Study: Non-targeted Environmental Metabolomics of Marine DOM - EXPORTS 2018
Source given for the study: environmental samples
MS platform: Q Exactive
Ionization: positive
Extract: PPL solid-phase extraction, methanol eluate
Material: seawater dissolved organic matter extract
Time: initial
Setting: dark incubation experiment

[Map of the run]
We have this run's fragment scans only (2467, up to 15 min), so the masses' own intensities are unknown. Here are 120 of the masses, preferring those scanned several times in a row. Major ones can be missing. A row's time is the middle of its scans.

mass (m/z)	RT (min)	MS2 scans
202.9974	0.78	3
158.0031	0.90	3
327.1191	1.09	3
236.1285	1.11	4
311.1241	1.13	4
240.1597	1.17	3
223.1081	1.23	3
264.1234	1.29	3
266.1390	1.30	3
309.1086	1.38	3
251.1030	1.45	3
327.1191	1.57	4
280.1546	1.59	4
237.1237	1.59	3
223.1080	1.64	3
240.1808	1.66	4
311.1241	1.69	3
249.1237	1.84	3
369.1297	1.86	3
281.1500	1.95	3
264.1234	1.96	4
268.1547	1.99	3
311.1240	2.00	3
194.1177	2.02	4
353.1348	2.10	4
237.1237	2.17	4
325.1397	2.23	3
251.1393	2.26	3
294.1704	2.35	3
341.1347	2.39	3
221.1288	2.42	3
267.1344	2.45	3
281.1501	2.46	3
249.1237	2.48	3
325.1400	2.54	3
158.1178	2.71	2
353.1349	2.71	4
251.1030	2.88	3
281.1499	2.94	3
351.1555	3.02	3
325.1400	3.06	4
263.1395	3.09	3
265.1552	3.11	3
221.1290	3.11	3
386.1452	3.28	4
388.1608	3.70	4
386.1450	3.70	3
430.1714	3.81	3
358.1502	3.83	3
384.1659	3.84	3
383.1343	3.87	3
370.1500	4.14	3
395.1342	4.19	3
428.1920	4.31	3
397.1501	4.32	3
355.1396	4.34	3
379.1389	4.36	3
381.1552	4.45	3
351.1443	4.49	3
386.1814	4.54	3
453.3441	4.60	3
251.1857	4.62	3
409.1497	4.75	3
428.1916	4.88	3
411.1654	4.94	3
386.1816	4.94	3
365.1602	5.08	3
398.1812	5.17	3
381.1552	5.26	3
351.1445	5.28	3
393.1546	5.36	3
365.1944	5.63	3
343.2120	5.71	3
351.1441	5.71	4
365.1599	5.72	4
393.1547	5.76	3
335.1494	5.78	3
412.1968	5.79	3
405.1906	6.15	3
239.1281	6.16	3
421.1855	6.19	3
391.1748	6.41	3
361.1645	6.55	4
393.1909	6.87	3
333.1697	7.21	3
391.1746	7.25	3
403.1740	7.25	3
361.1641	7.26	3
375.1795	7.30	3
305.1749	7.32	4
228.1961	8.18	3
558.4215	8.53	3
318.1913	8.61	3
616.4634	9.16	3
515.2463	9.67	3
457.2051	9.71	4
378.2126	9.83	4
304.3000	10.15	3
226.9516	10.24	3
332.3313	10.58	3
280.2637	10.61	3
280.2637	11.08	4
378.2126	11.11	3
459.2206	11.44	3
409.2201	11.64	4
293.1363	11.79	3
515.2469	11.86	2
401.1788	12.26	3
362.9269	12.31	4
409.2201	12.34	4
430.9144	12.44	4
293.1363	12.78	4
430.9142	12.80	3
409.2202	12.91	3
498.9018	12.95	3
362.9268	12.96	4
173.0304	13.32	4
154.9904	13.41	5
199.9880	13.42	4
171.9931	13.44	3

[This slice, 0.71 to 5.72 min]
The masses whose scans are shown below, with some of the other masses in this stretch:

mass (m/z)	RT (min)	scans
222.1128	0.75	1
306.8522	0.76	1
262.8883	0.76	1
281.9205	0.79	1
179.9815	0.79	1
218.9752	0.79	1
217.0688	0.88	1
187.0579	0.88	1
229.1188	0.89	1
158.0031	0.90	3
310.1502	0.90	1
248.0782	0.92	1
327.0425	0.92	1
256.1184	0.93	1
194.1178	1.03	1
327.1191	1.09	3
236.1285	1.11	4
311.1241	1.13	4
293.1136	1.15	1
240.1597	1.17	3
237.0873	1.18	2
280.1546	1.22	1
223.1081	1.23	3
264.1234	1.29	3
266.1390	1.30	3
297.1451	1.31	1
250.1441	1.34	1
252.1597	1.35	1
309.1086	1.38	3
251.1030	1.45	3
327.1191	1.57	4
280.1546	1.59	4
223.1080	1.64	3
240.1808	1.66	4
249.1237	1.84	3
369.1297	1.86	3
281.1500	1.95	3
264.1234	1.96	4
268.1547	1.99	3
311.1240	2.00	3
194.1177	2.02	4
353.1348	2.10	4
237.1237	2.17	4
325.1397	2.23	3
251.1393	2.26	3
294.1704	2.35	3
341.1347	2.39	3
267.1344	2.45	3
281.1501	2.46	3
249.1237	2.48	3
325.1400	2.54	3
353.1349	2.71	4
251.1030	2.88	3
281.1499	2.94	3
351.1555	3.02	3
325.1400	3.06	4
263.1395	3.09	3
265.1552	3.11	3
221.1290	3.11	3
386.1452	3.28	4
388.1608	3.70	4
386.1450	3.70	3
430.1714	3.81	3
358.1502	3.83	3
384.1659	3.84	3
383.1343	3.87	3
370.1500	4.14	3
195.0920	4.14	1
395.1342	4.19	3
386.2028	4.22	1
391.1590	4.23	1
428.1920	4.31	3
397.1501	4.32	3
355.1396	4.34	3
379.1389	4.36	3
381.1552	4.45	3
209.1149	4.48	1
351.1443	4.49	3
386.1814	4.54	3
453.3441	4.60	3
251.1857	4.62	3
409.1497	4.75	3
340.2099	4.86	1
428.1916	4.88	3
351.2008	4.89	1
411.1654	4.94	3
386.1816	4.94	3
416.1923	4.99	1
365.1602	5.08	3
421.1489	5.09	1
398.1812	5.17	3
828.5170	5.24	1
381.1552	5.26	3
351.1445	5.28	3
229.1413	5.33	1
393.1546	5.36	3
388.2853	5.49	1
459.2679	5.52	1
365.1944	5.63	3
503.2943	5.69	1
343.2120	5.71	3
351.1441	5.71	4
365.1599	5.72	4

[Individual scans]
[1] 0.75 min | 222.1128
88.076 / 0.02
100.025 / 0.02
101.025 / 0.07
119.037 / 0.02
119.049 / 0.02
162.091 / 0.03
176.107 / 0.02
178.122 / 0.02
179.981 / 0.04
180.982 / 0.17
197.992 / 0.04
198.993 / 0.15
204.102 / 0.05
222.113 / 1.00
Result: Tentative composition C12H16NO3+. A better scan would help confirm this.

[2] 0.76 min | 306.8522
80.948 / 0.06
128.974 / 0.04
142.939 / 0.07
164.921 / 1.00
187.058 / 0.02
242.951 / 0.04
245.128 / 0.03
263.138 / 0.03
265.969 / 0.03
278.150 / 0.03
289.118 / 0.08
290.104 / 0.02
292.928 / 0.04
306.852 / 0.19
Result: Likely inorganic or metal-containing ion. (p = 0.80)

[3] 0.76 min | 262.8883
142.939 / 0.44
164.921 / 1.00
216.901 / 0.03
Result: Likely inorganic or metal-containing ion. (p = 0.80)

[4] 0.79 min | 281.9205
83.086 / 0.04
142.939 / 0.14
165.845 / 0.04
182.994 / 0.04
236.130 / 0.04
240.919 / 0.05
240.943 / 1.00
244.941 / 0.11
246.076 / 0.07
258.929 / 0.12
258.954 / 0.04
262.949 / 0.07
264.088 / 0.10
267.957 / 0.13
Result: Likely inorganic or metal-containing ion. (p = 0.80)

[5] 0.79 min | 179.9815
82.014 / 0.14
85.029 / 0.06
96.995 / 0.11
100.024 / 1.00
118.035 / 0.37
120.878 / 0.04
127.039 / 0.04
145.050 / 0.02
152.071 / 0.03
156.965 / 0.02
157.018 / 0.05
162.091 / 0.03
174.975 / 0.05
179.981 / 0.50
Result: Mass differences fit SO3 to 100.024.

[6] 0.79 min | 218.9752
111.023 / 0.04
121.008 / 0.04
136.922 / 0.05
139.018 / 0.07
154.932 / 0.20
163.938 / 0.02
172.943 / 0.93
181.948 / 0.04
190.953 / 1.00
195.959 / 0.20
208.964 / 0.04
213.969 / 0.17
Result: Likely inorganic or metal-containing ion. (p = 0.80)

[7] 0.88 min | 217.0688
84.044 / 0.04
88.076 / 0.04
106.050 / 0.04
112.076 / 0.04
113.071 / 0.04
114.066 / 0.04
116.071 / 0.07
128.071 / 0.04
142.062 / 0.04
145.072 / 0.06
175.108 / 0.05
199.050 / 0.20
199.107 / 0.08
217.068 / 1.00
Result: Tentative composition C7H14NaO6+. This ion alone may not settle the call.

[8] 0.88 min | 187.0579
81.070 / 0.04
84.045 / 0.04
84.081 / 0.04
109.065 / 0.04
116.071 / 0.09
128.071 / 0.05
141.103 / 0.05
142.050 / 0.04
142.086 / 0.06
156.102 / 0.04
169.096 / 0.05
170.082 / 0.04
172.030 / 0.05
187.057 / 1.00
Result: Fragments with one fitting formula: 142.050 C6H8NO3+, 84.045 C4H6NO+.

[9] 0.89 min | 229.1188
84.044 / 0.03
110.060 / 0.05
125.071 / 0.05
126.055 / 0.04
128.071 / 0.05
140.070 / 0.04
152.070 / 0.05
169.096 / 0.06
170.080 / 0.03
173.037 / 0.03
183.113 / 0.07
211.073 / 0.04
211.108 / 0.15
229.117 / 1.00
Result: Ion C10H17N2O4+, likely [M+H]+ of C10H16N2O4; structure open. (p = 0.83).
Peaks: 229.117: C10H17N2O4+ (precursor); 211.108: C10H15N2O3+ loss of H2O; 183.113: C9H15N2O2+ loss of CH2O2; 170.080: C8H12NO3+ loss of C2H5NO; 152.070: C8H10NO2+ loss of C2H7NO2; 140.070: C7H10NO2+ loss of C3H7NO2; 128.071: C6H10NO2+ loss of C4H7NO2; 126.055: C6H8NO2+ loss of C4H9NO2; 125.071: C6H9N2O+ loss of C4H8O3; 110.060: C6H8NO+ loss of C4H9NO3; 84.044: C4H6NO+ loss of C6H11NO3

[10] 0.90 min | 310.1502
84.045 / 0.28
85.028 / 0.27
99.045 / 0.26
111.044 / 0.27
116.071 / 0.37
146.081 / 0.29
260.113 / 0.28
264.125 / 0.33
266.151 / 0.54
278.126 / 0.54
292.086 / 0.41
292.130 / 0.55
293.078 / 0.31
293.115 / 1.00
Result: Composition C12H24NO8+; not identified further. This ion alone may not settle the call.

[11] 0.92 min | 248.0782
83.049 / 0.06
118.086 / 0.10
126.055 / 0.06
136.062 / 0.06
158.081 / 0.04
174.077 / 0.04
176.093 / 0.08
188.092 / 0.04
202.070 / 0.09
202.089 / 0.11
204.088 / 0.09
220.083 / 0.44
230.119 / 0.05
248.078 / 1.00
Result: [M+H-H2O]+ of C10H11N5O4; best candidate, uncertain: 2-(7H-purin-6-ylamino)pentanedioic acid, O=C(O)CCC(Nc1ncnc2nc[nH]c12)C(=O)O. (p = 0.52).
Ranked candidates for C10H11N5O4 [M+H-H2O]+: 2-(7H-purin-6-ylamino)pentanedioic acid, O=C(O)CCC(Nc1ncnc2nc[nH]c12)C(=O)O: 52%; none of these: 48%
Peaks: 248.078: C10H10N5O3+ (precursor); 220.083: C9H10N5O2+ loss of CO; 204.088: C9H10N5O+ loss of CO2; 176.093: C8H10N5+ loss of C2O3; 174.077: C8H8N5+ loss of C2H2O3; 136.062: C5H6N5+ loss of C5H4O3; 126.055: C6H8NO2+ loss of C4H2N4O; 83.049: C5H7O+ loss of C5H3N5O2

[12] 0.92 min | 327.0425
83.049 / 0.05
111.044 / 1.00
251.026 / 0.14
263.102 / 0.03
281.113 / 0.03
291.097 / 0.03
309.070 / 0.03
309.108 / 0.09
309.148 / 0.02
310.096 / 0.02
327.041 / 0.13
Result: Tentative formulas, best first: C18H12ClO4+ 0.13. Fragments with one fitting formula: 111.044 C6H7O2+.

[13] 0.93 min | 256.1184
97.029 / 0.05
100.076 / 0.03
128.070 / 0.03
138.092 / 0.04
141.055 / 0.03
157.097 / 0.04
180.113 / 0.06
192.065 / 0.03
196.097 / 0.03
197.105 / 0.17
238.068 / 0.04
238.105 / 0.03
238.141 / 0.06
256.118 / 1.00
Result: Ion C12H18NO5+, likely [M+H]+ of C12H17NO5; structure open. (p = 0.86).
Peaks: 256.118: C12H18NO5+ (precursor); 197.105: C10H15NO3+•; 196.097: C10H14NO3+ loss of C2H4O2; 192.065: C10H10NO3+; 141.055: C7H9O3+ loss of C5H9NO2; 138.092: C8H12NO+ loss of C4H6O4; 128.070: C6H10NO2+ loss of C6H8O3; 100.076: C5H10NO+ loss of C7H8O4; 97.029: C5H5O2+ loss of C7H13NO3

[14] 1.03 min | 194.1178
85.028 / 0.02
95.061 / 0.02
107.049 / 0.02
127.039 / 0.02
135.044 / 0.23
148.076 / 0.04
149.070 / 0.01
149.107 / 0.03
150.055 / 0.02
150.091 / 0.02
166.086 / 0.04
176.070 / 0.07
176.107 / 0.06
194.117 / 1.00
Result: Ion C11H16NO2+, likely [M+H]+ of C11H15NO2; structure open. A better scan would help confirm this. (p = 0.75).
Peaks: 194.117: C11H16NO2+ (precursor); 176.107: C11H14NO+ loss of H2O; 166.086: C9H12NO2+ loss of C2H4; 150.091: C9H12NO+ loss of C2H4O; 150.055: C8H8NO2+ loss of C3H8; 148.076: C9H10NO+ loss of C2H6O; 135.044: C8H7O2+ loss of C3H9N; 107.049: C7H7O+ loss of C4H9NO; 85.028: C4H5O2+ loss of C7H11N

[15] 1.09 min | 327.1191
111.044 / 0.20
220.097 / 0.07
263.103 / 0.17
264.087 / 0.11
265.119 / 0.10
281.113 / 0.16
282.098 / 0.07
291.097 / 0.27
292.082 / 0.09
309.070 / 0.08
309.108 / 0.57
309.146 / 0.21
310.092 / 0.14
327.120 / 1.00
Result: Ion C14H19N2O7+, likely [M+H]+ of C14H18N2O7; structure open. (p = 0.74).
Peaks: 327.120: C14H19N2O7+ (precursor); 310.092: C14H16NO7+ loss of NH3; 309.108: C14H17N2O6+ loss of H2O; 292.082: C14H14NO6+ loss of H2O + NH3; 291.097: C14H15N2O5+ loss of 2 H2O; 282.098: C13H16NO6+ loss of CH3NO; 281.113: C13H17N2O5+ loss of CH2O2; 265.119: C13H17N2O4+ loss of CH2O3; 264.087: C13H14NO5+ loss of CH5NO2; 263.103: C13H15N2O4+ loss of CH2O2 + H2O; 220.097: C12H14NO3+ loss of C2H5NO4; 111.044: C6H7O2+

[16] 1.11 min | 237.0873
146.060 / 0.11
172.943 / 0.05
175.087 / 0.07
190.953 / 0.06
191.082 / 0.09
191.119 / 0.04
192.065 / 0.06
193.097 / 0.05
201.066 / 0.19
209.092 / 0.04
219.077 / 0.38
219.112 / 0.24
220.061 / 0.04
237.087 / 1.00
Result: Ion C11H13N2O4+, likely [M+H]+ of C11H12N2O4; structure open. (p = 0.80).
Peaks: 237.087: C11H13N2O4+ (precursor); 220.061: C11H10NO4+ loss of NH3; 219.077: C11H11N2O3+ loss of H2O; 209.092: C10H13N2O3+ loss of CO; 201.066: C11H9N2O2+ loss of 2 H2O; 193.097: C10H13N2O2+ loss of CO2; 192.065: C10H10NO3+ loss of CH3NO; 191.082: C10H11N2O2+ loss of CH2O2; 175.087: C10H11N2O+ loss of CH2O3; 146.060: C9H8NO+ loss of C2H5NO3

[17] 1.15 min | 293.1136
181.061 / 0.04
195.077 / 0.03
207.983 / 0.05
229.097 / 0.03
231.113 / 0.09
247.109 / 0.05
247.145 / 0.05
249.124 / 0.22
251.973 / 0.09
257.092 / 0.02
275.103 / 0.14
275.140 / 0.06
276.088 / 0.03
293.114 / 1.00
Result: Ion C14H17N2O5+, likely [M+H]+ of C14H16N2O5; structure open. (p = 0.71).
Peaks: 293.114: C14H17N2O5+ (precursor); 276.088: C14H14NO5+ loss of NH3; 275.103: C14H15N2O4+ loss of H2O; 257.092: C14H13N2O3+ loss of 2 H2O; 249.124: C13H17N2O3+ loss of CO2; 247.109: C13H15N2O3+ loss of CH2O2; 231.113: C13H15N2O2+ loss of CH2O3; 229.097: C13H13N2O2+ loss of CH2O2 + H2O; 195.077: C9H11N2O3+ loss of C5H6O2; 181.061: C8H9N2O3+ loss of C6H8O2

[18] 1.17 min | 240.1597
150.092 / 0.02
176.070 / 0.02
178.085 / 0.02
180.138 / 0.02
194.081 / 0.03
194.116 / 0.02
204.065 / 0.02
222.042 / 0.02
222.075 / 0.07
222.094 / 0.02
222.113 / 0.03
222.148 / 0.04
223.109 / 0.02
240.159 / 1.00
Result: Tentative composition C13H22NO3+. A better scan would help confirm this.

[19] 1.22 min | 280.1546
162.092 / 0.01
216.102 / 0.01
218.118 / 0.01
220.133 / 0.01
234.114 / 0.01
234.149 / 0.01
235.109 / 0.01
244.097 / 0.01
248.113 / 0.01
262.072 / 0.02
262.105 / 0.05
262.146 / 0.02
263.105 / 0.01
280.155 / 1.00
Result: Tentative composition C15H22NO4+. (p = 0.81).
Peaks: 280.155: C15H22NO4+ (precursor); 234.149: C14H20NO2+ loss of CH2O2; 220.133: C13H18NO2+ loss of C2H4O2; 218.118: C13H16NO2+ loss of C2H6O2; 216.102: C13H14NO2+; 162.092: C10H12NO+ loss of C5H10O3

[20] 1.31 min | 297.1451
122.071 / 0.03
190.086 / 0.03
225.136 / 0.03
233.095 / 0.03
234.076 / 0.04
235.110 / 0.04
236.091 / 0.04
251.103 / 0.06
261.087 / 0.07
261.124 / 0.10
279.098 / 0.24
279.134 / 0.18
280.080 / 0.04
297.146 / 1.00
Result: Tentative composition C14H21N2O5+. This ion alone may not settle the call. (p = 0.81).
Peaks: 297.146: C14H21N2O5+ (precursor); 279.134: C14H19N2O4+ loss of H2O; 261.124: C14H17N2O3+ loss of 2 H2O; 251.103: C12H15N2O4+ loss of C2H6O; 234.076: C12H12NO4+; 225.136: C12H19NO3+•; 190.086: C11H12NO2+ loss of C3H9NO3

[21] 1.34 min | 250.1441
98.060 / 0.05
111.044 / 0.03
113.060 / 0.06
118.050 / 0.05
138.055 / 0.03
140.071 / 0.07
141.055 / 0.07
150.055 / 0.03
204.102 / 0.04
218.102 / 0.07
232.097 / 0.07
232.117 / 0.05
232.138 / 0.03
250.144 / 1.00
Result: Composition C14H20NO3+; not identified further. (p = 0.91).
Peaks: 250.144: C14H20NO3+ (precursor); 204.102: C12H14NO2+ loss of C2H6O; 150.055: C8H8NO2+ loss of C6H12O; 141.055: C7H9O3+ loss of C7H11N; 140.071: C7H10NO2+ loss of C7H10O; 138.055: C7H8NO2+ loss of C7H12O; 118.050: C4H8NO3+ loss of C10H12; 113.060: C6H9O2+ loss of C8H11NO; 111.044: C6H7O2+ loss of C8H13NO; 98.060: C5H8NO+ loss of C9H12O2

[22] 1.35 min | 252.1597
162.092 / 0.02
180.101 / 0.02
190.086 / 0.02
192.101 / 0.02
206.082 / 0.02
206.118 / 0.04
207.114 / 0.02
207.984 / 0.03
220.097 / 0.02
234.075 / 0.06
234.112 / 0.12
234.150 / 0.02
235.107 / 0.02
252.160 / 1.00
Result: Tentative composition C14H22NO3+.

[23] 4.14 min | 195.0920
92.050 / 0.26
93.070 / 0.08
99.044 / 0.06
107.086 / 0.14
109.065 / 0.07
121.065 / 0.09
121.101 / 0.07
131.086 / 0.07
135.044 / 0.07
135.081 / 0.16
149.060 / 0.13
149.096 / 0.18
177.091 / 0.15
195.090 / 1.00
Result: Composition C13H11N2+; not identified further.

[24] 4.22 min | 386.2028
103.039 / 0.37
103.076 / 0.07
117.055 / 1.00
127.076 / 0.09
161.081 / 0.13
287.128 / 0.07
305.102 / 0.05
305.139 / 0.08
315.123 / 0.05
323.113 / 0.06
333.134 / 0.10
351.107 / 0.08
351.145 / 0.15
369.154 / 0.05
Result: Tentatively COC(=O)COCCOCCOCCOCCOCCOCC(=O)O or a related isomer (C15H28O10, [M+NH4]+). (p = 0.51).
Ranked candidates for C15H28O10 [M+NH4]+: COC(=O)COCCOCCOCCOCCOCCOCC(=O)O: 25%; none of these: 75%
Peaks: 161.081: C7H13O4+; 127.076: C7H11O2+; 117.055: C5H9O3+; 103.076: C5H11O2+; 103.039: C4H7O3+

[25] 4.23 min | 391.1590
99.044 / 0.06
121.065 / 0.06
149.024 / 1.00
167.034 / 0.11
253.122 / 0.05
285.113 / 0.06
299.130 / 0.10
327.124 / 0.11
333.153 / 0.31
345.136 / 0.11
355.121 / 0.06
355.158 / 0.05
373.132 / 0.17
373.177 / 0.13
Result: Appears at about the same time as scan 24, and the two masses fit one molecule, C15H28O10, as [M+NH4]+ there and [M+Na]+ here. Without that clue: Fragments with one fitting formula: 121.065 C8H9O+, 99.044 C5H7O2+.

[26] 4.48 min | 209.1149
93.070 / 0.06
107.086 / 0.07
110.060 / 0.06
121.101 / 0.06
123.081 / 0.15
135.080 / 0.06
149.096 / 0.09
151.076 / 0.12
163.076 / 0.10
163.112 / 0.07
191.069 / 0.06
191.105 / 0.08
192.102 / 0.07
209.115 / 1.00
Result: Tentative composition C10H18NaO3+. The call may need more than this one scan. (p = 0.74).
Peaks: 209.115: C10H18NaO3+ (precursor); 191.105: C10H16NaO2+ loss of H2O; 149.096: C10H13O+; 135.080: C9H11O+; 121.101: C9H13+; 107.086: C8H11+; 93.070: C7H9+

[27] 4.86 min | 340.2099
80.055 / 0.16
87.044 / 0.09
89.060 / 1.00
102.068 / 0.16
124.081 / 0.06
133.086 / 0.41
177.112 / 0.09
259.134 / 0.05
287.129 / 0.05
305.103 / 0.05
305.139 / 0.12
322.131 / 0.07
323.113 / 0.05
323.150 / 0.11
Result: Fragments with one fitting formula: 133.086 C6H13O3+, 89.060 C4H9O2+, 87.044 C4H7O2+.

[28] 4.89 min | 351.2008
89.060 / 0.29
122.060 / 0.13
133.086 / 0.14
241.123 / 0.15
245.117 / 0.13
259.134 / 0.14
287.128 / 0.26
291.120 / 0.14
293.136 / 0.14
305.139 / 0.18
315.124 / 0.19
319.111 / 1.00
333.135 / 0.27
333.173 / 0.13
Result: Fragments with one fitting formula: 133.086 C6H13O3+, 122.060 C7H8NO+, 89.060 C4H9O2+.

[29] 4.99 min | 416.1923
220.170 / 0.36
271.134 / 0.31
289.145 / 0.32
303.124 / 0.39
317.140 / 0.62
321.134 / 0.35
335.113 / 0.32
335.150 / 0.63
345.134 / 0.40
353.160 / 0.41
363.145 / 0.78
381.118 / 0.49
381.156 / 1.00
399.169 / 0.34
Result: Composition C19H30NO9+; not identified further. (p = 0.99).
Peaks: 363.145: C19H23O7+ loss of 2 H2O + NH3; 353.160: C18H25O7+ loss of CH5NO2; 345.134: C19H21O6+; 335.150: C18H23O6+; 335.113: C17H19O7+; 321.134: C17H21O6+; 317.140: C18H21O5+; 271.134: C17H19O3+; 220.170: C14H22NO+ loss of C5H8O8

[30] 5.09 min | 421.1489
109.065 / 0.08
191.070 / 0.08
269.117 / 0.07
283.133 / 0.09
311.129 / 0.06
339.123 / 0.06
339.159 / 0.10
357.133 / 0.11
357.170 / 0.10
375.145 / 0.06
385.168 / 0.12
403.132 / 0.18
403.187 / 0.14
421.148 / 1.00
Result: Tentative composition C19H26NaO9+. This ion alone may not settle the call. (p = 0.63).
Peaks: 421.148: C19H26NaO9+ (precursor); 283.133: C18H19O3+; 269.117: C17H17O3+; 191.070: C11H11O3+; 109.065: C7H9O+

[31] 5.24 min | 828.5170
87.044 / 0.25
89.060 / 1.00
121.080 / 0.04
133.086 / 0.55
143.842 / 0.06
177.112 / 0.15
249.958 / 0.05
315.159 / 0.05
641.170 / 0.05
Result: [M+NH4]+ of C36H74O19; best candidate, uncertain: OCCOCCOCCOCCOCCOCCOCCOCCOCCOCCOCCOCCOCCOCCOCCOCCOCCOCCO. (p = 0.69). Class: Organooxygen compounds.
Ranked candidates for C36H74O19 [M+NH4]+: OCCOCCOCCOCCOCCOCCOCCOCCOCCOCCOCCOCCOCCOCCOCCOCCOCCOCCO: 69%; none of these: 31%
Peaks: 315.159: C19H23O4+; 177.112: C8H17O4+; 133.086: C6H13O3+; 89.060: C4H9O2+; 87.044: C4H7O2+

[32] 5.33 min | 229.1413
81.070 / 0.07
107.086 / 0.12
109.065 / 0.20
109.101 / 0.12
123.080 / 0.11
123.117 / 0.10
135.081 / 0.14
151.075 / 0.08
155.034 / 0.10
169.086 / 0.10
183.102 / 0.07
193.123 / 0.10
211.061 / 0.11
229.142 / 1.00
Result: Composition C10H22NaO4+; not identified further. This ion alone may not settle the call.

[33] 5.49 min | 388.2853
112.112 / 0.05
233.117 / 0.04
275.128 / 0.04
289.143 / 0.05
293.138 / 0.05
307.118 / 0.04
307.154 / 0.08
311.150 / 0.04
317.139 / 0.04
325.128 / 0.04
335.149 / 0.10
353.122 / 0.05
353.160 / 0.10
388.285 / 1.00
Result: Tentative composition C24H38NO3+. A better scan would help confirm this.

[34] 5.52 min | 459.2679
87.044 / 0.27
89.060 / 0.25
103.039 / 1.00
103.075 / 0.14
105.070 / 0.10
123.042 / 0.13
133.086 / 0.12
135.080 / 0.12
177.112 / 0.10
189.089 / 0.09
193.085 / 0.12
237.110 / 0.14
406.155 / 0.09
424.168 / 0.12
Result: Tentative formulas, best first: C20H40N2NaO8+ 0.19. Fragments with one fitting formula: 135.080 C9H11O+, 133.086 C6H13O3+, 105.070 C8H9+, 103.075 C5H11O2+, 103.039 C4H7O3+, 89.060 C4H9O2+, 87.044 C4H7O2+.

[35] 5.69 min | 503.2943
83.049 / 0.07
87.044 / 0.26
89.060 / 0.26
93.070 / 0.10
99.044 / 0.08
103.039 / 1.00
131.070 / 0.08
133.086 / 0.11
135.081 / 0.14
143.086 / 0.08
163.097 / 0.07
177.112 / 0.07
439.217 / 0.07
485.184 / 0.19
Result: Fragments with one fitting formula: 163.097 C7H15O4+, 143.086 C11H11+, 135.081 C9H11O+, 133.086 C6H13O3+, 131.070 C6H11O3+, 103.039 C4H7O3+, 99.044 C5H7O2+, 93.070 C7H9+, 89.060 C4H9O2+, 87.044 C4H7O2+, 83.049 C5H7O+.

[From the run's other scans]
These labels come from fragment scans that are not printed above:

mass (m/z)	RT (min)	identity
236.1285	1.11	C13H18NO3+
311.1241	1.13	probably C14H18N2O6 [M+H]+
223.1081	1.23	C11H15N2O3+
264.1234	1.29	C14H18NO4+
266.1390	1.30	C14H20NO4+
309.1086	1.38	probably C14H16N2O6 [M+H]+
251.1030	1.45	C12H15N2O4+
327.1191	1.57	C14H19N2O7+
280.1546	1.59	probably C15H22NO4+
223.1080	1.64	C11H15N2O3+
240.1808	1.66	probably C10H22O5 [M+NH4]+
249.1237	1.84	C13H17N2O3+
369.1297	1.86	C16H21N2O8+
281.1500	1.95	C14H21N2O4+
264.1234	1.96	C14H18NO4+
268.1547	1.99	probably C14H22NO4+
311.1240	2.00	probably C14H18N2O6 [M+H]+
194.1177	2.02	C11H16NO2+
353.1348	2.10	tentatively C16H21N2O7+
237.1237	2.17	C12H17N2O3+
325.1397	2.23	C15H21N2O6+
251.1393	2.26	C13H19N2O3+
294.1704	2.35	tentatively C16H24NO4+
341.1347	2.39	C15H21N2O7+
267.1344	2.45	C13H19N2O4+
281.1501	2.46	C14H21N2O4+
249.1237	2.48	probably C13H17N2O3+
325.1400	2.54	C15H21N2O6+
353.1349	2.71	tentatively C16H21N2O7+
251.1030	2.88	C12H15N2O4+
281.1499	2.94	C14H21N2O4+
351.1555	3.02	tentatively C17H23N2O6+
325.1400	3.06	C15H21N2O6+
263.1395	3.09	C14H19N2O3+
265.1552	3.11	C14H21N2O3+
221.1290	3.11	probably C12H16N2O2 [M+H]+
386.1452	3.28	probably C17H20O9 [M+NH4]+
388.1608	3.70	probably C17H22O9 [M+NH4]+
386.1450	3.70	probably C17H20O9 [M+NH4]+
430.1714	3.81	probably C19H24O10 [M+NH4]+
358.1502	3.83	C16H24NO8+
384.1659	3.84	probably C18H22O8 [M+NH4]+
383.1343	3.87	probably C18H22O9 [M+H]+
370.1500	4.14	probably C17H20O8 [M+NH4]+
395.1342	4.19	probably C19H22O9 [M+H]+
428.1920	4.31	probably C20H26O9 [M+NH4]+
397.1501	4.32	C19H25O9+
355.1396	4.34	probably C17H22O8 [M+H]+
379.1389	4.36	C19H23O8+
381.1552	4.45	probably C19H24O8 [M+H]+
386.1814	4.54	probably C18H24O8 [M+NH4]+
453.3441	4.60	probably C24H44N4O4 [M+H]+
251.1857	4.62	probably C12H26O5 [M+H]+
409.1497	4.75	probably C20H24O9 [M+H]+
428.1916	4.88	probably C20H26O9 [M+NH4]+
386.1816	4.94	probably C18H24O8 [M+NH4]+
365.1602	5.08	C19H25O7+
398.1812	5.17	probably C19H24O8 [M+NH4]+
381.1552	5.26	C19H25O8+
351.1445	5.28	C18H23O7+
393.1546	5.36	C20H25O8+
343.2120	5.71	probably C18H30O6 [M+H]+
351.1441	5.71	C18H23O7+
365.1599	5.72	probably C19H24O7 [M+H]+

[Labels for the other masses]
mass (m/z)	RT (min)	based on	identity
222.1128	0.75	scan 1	tentatively C12H16NO3+
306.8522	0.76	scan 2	probably an inorganic or metal-containing ion
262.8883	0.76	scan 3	probably an inorganic or metal-containing ion
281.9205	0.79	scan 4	probably an inorganic or metal-containing ion
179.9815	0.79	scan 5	no label
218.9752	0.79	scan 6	probably an inorganic or metal-containing ion
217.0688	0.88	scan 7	tentatively C7H14NaO6+
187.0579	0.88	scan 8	no label
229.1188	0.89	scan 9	probably C10H16N2O4 [M+H]+
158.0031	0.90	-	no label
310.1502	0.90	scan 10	probably C12H24NO8+
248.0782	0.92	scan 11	tentatively 2-(7H-purin-6-ylamino)pentanedioic acid, C10H11N5O4 [M+H-H2O]+
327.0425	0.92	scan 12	no label
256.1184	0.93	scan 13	probably C12H17NO5 [M+H]+
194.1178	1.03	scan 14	probably C11H15NO2 [M+H]+
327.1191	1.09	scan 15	probably C14H18N2O7 [M+H]+
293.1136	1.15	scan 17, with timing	probably [M+H-H2O]+ of the molecule that gives 311.1241 (C14H18N2O6)
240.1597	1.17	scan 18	tentatively C13H22NO3+
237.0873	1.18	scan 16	probably C11H12N2O4 [M+H]+
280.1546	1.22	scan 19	tentatively C15H22NO4+
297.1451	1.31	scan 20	tentatively C14H21N2O5+
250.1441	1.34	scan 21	C14H20NO3+
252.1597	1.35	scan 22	tentatively C14H22NO3+
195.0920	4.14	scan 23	probably C13H11N2+
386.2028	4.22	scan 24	tentatively COC(=O)COCCOCCOCCOCCOCCOCC(=O)O or an isomer, C15H28O10 [M+NH4]+, usually a lab contaminant
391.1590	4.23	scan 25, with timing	probably [M+Na]+ of the molecule that gives 386.2028 (tentatively COC(=O)COCCOCCOCCOCCOCCOCC(=O)O or an isomer), usually a lab contaminant
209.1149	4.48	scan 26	tentatively C10H18NaO3+
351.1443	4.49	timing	probably [M+H-H2O]+ of the molecule that gives 386.1814 (C18H24O8)
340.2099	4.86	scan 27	no label
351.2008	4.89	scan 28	no label
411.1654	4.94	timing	probably [M+H]+ of the molecule that gives 428.1916 (C20H26O9)
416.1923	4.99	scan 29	C19H30NO9+
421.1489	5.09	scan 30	tentatively C19H26NaO9+
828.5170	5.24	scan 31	tentatively OCCOCCOCCOCCOCCOCCOCCOCCOCCOCCOCCOCCOCCOCCOCCOCCOCCOCCO, C36H74O19 [M+NH4]+, usually a lab contaminant
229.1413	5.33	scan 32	probably C10H22NaO4+
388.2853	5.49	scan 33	tentatively C24H38NO3+
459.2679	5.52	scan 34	no label
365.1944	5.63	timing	probably [M+Na]+ of the molecule that gives 343.2120 (C18H30O6)
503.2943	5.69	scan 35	no label

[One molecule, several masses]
- At 1.13 min, 2 masses probably come from one molecule, C14H18N2O6: 311.1241 [M+H]+ and 293.1136 [M+H-H2O]+.
- At 4.22 min, 2 masses probably come from one molecule, tentatively COC(=O)COCCOCCOCCOCCOCCOCC(=O)O or an isomer (C15H28O10), usually a lab contaminant: 386.2028 [M+NH4]+ and 391.1590 [M+Na]+.
- At 4.54 min, 2 masses probably come from one molecule, C18H24O8: 386.1814 [M+NH4]+ and 351.1443 [M+H-H2O]+.
- At 4.88 min, 2 masses probably come from one molecule, C20H26O9: 428.1916 [M+NH4]+ and 411.1654 [M+H]+.
- At 5.71 min, 2 masses probably come from one molecule, C18H30O6: 343.2120 [M+H]+ and 365.1944 [M+Na]+.